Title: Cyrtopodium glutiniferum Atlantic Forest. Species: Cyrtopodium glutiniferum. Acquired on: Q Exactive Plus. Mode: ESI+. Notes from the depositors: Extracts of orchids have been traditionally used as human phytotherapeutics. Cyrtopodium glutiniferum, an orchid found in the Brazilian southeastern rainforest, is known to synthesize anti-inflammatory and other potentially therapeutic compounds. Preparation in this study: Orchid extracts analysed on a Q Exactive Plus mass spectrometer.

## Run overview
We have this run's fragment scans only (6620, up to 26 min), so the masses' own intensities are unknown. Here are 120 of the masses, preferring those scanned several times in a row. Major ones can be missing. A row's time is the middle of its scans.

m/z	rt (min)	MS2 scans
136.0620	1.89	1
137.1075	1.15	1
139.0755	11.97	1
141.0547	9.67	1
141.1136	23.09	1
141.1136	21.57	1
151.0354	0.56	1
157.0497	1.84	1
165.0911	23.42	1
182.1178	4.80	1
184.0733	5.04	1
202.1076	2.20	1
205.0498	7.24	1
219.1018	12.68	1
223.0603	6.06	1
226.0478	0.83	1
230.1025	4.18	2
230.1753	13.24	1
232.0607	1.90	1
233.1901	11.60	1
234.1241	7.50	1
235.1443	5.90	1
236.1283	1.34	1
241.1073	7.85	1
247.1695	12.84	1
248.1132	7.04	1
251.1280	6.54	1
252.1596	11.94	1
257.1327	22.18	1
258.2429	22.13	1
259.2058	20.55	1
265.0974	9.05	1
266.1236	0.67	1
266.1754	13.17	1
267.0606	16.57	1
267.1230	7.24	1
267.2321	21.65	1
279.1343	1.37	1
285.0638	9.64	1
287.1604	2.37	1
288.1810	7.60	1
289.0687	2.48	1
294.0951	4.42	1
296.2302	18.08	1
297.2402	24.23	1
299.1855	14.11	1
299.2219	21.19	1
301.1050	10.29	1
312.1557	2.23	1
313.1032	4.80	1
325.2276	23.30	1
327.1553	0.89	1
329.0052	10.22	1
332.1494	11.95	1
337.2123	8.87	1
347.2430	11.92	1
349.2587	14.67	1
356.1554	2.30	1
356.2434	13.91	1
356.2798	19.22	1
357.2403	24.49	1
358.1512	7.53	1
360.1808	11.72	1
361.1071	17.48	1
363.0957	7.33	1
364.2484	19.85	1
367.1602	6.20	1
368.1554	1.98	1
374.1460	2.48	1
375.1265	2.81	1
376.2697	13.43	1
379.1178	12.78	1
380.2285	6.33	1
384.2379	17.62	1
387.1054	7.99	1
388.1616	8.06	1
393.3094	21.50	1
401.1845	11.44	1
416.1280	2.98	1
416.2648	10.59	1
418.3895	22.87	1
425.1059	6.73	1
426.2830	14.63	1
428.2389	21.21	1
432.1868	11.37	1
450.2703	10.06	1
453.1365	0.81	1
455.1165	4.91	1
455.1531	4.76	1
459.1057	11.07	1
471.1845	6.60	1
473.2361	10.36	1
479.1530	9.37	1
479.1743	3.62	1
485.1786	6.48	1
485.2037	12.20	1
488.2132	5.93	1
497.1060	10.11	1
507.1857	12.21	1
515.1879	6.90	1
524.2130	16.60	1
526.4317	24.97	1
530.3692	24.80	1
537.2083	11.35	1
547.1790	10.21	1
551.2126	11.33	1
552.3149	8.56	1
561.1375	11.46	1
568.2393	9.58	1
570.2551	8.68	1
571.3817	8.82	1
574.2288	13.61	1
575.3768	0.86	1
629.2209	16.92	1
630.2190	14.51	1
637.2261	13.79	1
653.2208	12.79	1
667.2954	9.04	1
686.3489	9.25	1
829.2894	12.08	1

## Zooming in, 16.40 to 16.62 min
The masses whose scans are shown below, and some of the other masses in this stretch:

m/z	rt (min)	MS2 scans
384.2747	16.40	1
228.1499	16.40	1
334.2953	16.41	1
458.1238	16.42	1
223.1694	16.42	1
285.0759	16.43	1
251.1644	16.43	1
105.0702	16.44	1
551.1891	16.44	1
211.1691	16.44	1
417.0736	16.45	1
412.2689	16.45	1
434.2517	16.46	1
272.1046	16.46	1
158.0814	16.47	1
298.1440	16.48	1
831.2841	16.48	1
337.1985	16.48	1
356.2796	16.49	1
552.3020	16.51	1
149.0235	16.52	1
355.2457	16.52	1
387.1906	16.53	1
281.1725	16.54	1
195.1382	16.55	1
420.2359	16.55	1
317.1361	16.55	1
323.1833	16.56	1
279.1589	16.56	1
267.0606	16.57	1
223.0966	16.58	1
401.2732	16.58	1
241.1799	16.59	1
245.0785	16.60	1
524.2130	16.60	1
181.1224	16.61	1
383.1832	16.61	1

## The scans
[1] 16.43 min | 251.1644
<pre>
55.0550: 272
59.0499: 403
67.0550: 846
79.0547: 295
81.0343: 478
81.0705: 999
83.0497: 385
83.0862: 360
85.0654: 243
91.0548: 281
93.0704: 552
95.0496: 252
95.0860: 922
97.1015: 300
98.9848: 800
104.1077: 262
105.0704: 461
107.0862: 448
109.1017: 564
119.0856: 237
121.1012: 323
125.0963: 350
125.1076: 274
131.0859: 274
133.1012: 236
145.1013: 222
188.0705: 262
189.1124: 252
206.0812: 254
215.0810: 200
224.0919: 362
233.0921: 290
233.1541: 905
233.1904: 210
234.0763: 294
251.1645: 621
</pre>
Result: Likely formula C15H22O3 ([M+H]+, ion C15H23O3+). (p = 0.92).
Peak formulas, by exact mass: 55.0550 C4H7+ loss of C11H16O3; 59.0499 C3H7O+ loss of C12H16O2; 67.0550 C5H7+ loss of C10H16O3; 79.0547 C6H7+ loss of C9H16O3; 81.0343 C5H5O+ loss of C10H18O2; 81.0705 C6H9+ loss of C9H14O3; 83.0497 C5H7O+ loss of C10H16O2; 83.0862 C6H11+ loss of C9H12O3; 85.0654 C5H9O+ loss of C10H14O2; 91.0548 C7H7+ loss of C8H16O3; 93.0704 C7H9+ loss of C8H14O3; 95.0496 C6H7O+ loss of C9H16O2; 95.0860 C7H11+ loss of C8H12O3; 97.1015 C7H13+ loss of C8H10O3; 105.0704 C8H9+ loss of C7H14O3; 107.0862 C8H11+ loss of C7H12O3; 109.1017 C8H13+ loss of C7H10O3; 119.0856 C9H11+ loss of C6H12O3; 121.1012 C9H13+ loss of C6H10O3; 125.0963 C8H13O+ loss of C7H10O2; 131.0859 C10H11+ loss of C5H12O3; 133.1012 C10H13+ loss of C5H10O3; 145.1013 C11H13+ loss of C4H10O3; 233.1541 C15H21O2+ loss of H2O; 251.1645 C15H23O3+ (precursor)

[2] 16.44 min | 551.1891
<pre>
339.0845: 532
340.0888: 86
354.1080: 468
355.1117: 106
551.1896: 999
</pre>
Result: Likely formula C28H32O10 ([M+Na]+, ion C28H32NaO10+). (p = 0.99).
Peak formulas, by exact mass: 339.0845 C17H16NaO6+; 354.1080 C18H19NaO6+•; 551.1896 C28H32NaO10+ (precursor)
Chance of each structure for C28H32O10 [M+Na]+: COc1cc(C(O)C(CO)Oc2c(OC)cc(C=Cc3cc(OC)c(O)c(OC)c3)cc2OC)ccc1O (in silico) (14%); COc1ccc2c(c1)C(CO)C(c1cc(OC)c(OC(CO)C(O)c3ccc(O)c(OC)c3)c(OC)c1)O2 (9%); other (77%)

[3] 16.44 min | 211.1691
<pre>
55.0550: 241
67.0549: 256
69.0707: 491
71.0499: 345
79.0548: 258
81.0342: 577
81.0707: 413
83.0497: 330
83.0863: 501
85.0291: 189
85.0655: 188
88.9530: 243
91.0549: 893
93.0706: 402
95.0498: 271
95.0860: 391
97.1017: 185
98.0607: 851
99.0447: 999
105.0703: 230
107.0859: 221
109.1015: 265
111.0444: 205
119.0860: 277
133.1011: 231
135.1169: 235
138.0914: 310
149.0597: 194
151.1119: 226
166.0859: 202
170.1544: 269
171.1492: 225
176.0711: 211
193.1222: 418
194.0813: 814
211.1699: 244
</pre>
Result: Low-mass fragments fit 170.1544 C10H20NO+, 151.1119 C10H15O+, 111.0444 C6H7O2+, 109.1015 C8H13+, 107.0859 C8H11+, 99.0447 C5H7O2+, 97.1017 C7H13+, 95.0860 C7H11+, 95.0498 C6H7O+, 93.0706 C7H9+, 85.0655 C5H9O+, 85.0291 C4H5O2+, 83.0863 C6H11+, 83.0497 C5H7O+, 81.0342 C5H5O+, 79.0548 C6H7+, 67.0549 C5H7+. Formula: undetermined. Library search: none.

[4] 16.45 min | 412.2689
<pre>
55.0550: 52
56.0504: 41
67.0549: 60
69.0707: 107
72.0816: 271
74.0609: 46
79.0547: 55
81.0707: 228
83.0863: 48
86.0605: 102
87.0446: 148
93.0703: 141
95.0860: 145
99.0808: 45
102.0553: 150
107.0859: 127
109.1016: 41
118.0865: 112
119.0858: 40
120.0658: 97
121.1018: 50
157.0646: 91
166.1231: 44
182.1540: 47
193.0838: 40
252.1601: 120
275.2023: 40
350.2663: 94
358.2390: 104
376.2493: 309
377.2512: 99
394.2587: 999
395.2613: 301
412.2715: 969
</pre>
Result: Tentative composition C22H38NO6+. This ion alone may not settle the call. (p = 0.80).
Peak formulas, by exact mass: 55.0550 C4H7+; 56.0504 C3H6N+; 67.0549 C5H7+; 69.0707 C5H9+; 72.0816 C4H10N+; 74.0609 C3H8NO+; 79.0547 C6H7+; 81.0707 C6H9+; 83.0863 C6H11+; 86.0605 C4H8NO+; 87.0446 C4H7O2+; 93.0703 C7H9+; 95.0860 C7H11+; 99.0808 C6H11O+; 102.0553 C4H8NO2+; 107.0859 C8H11+; 109.1016 C8H13+; 118.0865 C5H12NO2+; 119.0858 C9H11+; 120.0658 C4H10NO3+; 121.1018 C9H13+; 157.0646 C11H9O+; 166.1231 C10H16NO+; 182.1540 C11H20NO+; 252.1601 C14H22NO3+ loss of C8H16O3; 275.2023 C18H27O2+ loss of C4H11NO4; 358.2390 C22H32NO3+ loss of 3 H2O; 376.2493 C22H34NO4+ loss of 2 H2O; 412.2715 C22H38NO6+ (precursor)

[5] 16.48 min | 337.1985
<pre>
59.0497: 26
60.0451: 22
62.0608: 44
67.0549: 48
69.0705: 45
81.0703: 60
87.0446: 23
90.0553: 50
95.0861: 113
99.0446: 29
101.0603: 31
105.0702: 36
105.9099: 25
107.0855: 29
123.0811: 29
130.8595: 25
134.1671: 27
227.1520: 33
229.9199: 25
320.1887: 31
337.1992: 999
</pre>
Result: Ion formula C17H30NaO5+; adduct and structure open. This ion alone may not settle the call. (p = 0.97).
Peak formulas, by exact mass: 59.0497 C3H7O+; 67.0549 C5H7+; 69.0705 C5H9+; 81.0703 C6H9+; 87.0446 C4H7O2+; 95.0861 C7H11+; 99.0446 C5H7O2+; 101.0603 C5H9O2+; 105.0702 C8H9+; 107.0855 C8H11+; 123.0811 C8H11O+; 337.1992 C17H30NaO5+ (precursor)

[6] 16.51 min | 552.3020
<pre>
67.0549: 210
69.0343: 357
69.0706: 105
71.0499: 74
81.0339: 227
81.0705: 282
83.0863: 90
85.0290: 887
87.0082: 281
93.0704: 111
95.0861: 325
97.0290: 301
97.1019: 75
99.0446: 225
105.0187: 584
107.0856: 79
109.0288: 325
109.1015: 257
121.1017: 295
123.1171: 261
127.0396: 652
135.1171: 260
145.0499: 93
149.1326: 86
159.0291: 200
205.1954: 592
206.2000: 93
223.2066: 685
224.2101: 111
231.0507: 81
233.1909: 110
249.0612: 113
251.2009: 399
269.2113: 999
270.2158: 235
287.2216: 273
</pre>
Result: Likely formula C25H42O12 ([M+NH4]+, ion C25H46NO12+). (p = 0.99).
Peak formulas, by exact mass: 67.0549 C5H7+; 69.0343 C4H5O+; 69.0706 C5H9+; 71.0499 C4H7O+; 81.0339 C5H5O+; 81.0705 C6H9+; 83.0863 C6H11+; 85.0290 C4H5O2+; 87.0082 C3H3O3+; 93.0704 C7H9+; 95.0861 C7H11+; 97.0290 C5H5O2+; 97.1019 C7H13+; 99.0446 C5H7O2+; 105.0187 C3H5O4+; 107.0856 C8H11+; 109.0288 C6H5O2+; 109.1015 C8H13+; 121.1017 C9H13+; 123.1171 C9H15+; 127.0396 C6H7O3+; 135.1171 C10H15+; 145.0499 C6H9O4+; 149.1326 C11H17+; 159.0291 C6H7O5+; 205.1954 C15H25+; 223.2066 C15H27O+; 231.0507 C9H11O7+; 233.1909 C16H25O+; 249.0612 C9H13O8+; 251.2009 C16H27O2+; 269.2113 C16H29O3+

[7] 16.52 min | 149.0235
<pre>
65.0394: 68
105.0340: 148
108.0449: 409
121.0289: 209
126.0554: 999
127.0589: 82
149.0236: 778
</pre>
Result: Tentative composition C8H5O3+. The call may need more than this one scan.

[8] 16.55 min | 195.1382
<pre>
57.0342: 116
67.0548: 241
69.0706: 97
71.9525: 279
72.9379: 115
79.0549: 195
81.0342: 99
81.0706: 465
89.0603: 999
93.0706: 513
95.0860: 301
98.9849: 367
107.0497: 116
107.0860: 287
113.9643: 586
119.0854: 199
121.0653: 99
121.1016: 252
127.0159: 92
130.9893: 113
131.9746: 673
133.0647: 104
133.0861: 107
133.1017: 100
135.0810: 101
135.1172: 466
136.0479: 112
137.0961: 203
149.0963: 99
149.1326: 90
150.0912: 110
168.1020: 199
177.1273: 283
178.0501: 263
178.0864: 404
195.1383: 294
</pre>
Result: Likely formula C12H18O2 ([M+H]+, ion C12H19O2+). (p = 0.82).
Peak formulas, by exact mass: 57.0342 C3H5O+ loss of C9H14O; 67.0548 C5H7+ loss of C7H12O2; 69.0706 C5H9+ loss of C7H10O2; 79.0549 C6H7+ loss of C6H12O2; 81.0342 C5H5O+ loss of C7H14O; 81.0706 C6H9+ loss of C6H10O2; 93.0706 C7H9+ loss of C5H10O2; 95.0860 C7H11+ loss of C5H8O2; 107.0497 C7H7O+ loss of C5H12O; 107.0860 C8H11+ loss of C4H8O2; 119.0854 C9H11+ loss of C3H8O2; 121.0653 C8H9O+ loss of C4H10O; 121.1016 C9H13+ loss of C3H6O2; 133.0647 C9H9O+; 133.1017 C10H13+ loss of C2H6O2; 135.0810 C9H11O+ loss of C3H8O; 135.1172 C10H15+ loss of C2H4O2; 137.0961 C9H13O+ loss of C3H6O; 149.0963 C10H13O+ loss of C2H6O; 149.1326 C11H17+ loss of CH2O2; 177.1273 C12H17O+ loss of H2O; 195.1383 C12H19O2+ (precursor)

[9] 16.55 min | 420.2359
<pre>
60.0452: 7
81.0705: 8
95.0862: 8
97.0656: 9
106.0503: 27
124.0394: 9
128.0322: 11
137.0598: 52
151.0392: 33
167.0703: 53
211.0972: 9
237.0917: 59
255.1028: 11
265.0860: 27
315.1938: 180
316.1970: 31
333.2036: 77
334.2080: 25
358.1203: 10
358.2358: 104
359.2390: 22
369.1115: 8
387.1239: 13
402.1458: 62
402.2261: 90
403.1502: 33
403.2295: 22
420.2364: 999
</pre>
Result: Likely formula C21H35NO6 ([M+Na]+, ion C21H35NNaO6+). (p = 0.93).
Peak formulas, by exact mass: 60.0452 C2H6NO+; 81.0705 C6H9+; 95.0862 C7H11+; 97.0656 C6H9O+; 106.0503 C3H8NO3+; 124.0394 C6H6NO2+; 128.0322 C3H7NNaO3+; 137.0598 C8H9O2+; 151.0392 C8H7O3+; 167.0703 C9H11O3+; 211.0972 C11H15O4+; 315.1938 C18H28NaO3+ loss of C3H7NO3; 358.2358 C20H33NNaO3+ loss of CH2O3; 402.2261 C21H33NNaO5+ loss of H2O; 420.2364 C21H35NNaO6+ (precursor)

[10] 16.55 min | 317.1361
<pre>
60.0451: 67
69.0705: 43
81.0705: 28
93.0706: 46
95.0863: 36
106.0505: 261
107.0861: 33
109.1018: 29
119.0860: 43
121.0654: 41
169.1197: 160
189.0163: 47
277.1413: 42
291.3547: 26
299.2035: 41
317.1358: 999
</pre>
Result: Tentative composition C16H22NaO5+. A better scan would help confirm this. (p = 0.76).
Peak formulas, by exact mass: 69.0705 C5H9+; 81.0705 C6H9+; 93.0706 C7H9+; 95.0863 C7H11+; 107.0861 C8H11+; 109.1018 C8H13+; 119.0860 C9H11+ loss of C7H11NaO5; 121.0654 C8H9O+ loss of C8H13NaO4; 169.1197 C8H18NaO2+ loss of C8H4O3; 189.0163 C8H6NaO4+ loss of C8H16O; 317.1358 C16H22NaO5+ (precursor)

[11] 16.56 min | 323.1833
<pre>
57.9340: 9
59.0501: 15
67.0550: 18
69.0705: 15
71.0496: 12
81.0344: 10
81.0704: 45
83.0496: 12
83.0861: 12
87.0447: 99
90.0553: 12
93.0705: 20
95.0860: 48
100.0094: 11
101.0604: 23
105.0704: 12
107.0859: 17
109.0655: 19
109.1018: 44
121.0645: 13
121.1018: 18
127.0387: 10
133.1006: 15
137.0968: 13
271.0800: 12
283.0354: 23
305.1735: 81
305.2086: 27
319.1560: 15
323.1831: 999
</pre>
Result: Ion formula C16H28NaO5+; adduct and structure open. This ion alone may not settle the call. (p = 0.90).
Peak formulas, by exact mass: 59.0501 C3H7O+; 67.0550 C5H7+; 69.0705 C5H9+; 71.0496 C4H7O+; 81.0344 C5H5O+; 81.0704 C6H9+; 83.0496 C5H7O+; 83.0861 C6H11+; 87.0447 C4H7O2+; 93.0705 C7H9+; 95.0860 C7H11+; 101.0604 C5H9O2+; 105.0704 C8H9+; 107.0859 C8H11+; 109.0655 C7H9O+; 109.1018 C8H13+; 121.0645 C8H9O+; 121.1018 C9H13+; 127.0387 C6H7O3+ loss of C10H21NaO2; 137.0968 C9H13O+ loss of C7H15NaO4; 305.1735 C16H26NaO4+ loss of H2O; 323.1831 C16H28NaO5+ (precursor)

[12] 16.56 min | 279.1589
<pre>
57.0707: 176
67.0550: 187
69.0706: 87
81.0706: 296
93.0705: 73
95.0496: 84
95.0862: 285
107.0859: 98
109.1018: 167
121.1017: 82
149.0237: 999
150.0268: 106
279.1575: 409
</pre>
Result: Likely formula C16H22O4 ([M+H]+, ion C16H23O4+). (p = 0.97). Likely class: Benzene and substituted derivatives.
Peak formulas, by exact mass: 57.0707 C4H9+; 67.0550 C5H7+; 69.0706 C5H9+; 81.0706 C6H9+ loss of C10H14O4; 93.0705 C7H9+ loss of C9H14O4; 95.0496 C6H7O+ loss of C10H16O3; 95.0862 C7H11+ loss of C9H12O4; 107.0859 C8H11+ loss of C8H12O4; 109.1018 C8H13+ loss of C8H10O4; 121.1017 C9H13+ loss of C7H10O4; 149.0237 C8H5O3+ loss of C8H18O; 279.1575 C16H23O4+ (precursor)

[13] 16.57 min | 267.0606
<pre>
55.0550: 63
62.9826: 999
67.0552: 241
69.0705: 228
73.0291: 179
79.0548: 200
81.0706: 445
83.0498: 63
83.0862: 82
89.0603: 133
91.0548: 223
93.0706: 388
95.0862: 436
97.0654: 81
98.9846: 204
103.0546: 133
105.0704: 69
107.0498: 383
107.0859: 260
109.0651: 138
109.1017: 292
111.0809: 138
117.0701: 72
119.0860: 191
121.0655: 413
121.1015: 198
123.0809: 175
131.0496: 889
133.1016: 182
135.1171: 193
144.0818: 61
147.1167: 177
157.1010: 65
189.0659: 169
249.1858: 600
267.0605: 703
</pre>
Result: Low-mass fragments fit 109.0651 C7H9O+, 107.0498 C7H7O+, 97.0654 C6H9O+, 89.0603 C4H9O2+, 83.0498 C5H7O+, 81.0706 C6H9+, 79.0548 C6H7+, 73.0291 C3H5O2+, 69.0705 C5H9+. Formula: undetermined. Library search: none.

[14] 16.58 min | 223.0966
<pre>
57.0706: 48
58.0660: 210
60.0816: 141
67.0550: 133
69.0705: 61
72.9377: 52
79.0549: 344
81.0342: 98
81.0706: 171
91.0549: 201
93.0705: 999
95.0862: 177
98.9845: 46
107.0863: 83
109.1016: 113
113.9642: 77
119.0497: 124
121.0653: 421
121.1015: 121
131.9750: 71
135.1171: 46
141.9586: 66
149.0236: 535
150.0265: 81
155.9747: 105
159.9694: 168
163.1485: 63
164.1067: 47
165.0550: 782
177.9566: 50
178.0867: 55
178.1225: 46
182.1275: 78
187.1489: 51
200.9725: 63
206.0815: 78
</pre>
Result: Likely formula C12H14O4 ([M+H]+, ion C12H15O4+). (p = 0.94).
Peak formulas, by exact mass: 57.0706 C4H9+ loss of C8H6O4; 67.0550 C5H7+ loss of C7H8O4; 69.0705 C5H9+ loss of C7H6O4; 79.0549 C6H7+ loss of C6H8O4; 81.0342 C5H5O+ loss of C7H10O3; 81.0706 C6H9+ loss of C6H6O4; 91.0549 C7H7+ loss of C5H8O4; 93.0705 C7H9+ loss of C5H6O4; 95.0862 C7H11+ loss of C5H4O4; 107.0863 C8H11+ loss of C4H4O4; 109.1016 C8H13+ loss of C4H2O4; 119.0497 C8H7O+ loss of C4H8O3; 121.0653 C8H9O+ loss of C4H6O3; 121.1015 C9H13+ loss of C3H2O4; 135.1171 C10H15+ loss of C2O4; 149.0236 C8H5O3+ loss of C4H10O; 165.0550 C9H9O3+ loss of C3H6O
Chance of each structure for C12H14O4 [M+H]+: bis(prop-2-enyl) (2E,4E)-hexa-2,4-dienedioate, C=CCOC(=O)C=CC=CC(=O)OCC=C (14%); C=C(C)C(=O)OC1C2CC3C(=O)OC1C3C2 (3%); other (83%)

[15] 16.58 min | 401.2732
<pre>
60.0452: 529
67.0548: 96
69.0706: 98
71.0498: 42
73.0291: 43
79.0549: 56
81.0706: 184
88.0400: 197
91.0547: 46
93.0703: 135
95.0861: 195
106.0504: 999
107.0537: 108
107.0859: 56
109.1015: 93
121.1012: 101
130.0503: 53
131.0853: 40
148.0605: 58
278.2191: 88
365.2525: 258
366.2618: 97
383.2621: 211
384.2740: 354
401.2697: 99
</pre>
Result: Likely formula C21H37NO6 ([M+H]+, ion C21H38NO6+). The selected precursor is its M+1 isotope peak. (p = 0.75)

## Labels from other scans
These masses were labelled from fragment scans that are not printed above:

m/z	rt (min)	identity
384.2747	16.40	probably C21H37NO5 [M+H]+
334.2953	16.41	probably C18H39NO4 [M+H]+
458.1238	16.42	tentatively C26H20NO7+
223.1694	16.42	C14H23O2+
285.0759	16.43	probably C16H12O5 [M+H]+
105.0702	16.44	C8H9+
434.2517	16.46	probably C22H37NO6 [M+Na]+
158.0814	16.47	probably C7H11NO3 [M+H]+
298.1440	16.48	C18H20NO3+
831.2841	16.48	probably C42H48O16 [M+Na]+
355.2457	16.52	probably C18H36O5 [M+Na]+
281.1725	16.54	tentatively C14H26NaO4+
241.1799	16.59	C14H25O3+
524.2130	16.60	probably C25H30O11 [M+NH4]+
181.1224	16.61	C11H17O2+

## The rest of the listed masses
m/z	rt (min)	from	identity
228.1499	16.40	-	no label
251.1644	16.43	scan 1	probably C15H22O3 [M+H]+
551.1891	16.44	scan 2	probably C28H32O10 [M+Na]+
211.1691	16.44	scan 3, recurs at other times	no label (perhaps background, or a peak's tail)
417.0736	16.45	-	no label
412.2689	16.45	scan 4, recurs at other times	tentatively C22H38NO6+ (perhaps background, or a peak's tail)
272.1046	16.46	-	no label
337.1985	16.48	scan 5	probably C17H30NaO5+
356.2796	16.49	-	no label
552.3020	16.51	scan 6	probably C25H42O12 [M+NH4]+
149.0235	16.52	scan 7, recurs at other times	tentatively C8H5O3+ (perhaps background, or a peak's tail)
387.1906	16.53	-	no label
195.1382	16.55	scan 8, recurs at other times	probably C12H18O2 [M+H]+ (perhaps background, or a peak's tail)
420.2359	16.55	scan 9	probably C21H35NO6 [M+Na]+
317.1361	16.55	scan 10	tentatively C16H22NaO5+
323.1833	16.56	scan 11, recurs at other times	probably C16H28NaO5+ (perhaps background, or a peak's tail)
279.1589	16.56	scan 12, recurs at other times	probably C16H22O4 [M+H]+ (perhaps background, or a peak's tail)
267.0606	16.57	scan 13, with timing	probably [M+2Na-H]+ of the molecule that gives 223.0966 (C12H14O4)
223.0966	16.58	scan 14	probably C12H14O4 [M+H]+
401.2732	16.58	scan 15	perhaps an isotope peak of C21H38NO6+
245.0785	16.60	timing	probably [M+Na]+ of the molecule that gives 223.0966 (C12H14O4)
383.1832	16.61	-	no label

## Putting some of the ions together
- At 16.58 min, 3 masses probably come from one molecule, C12H14O4: 223.0966 [M+H]+, 245.0785 [M+Na]+ and 267.0606 [M+2Na-H]+.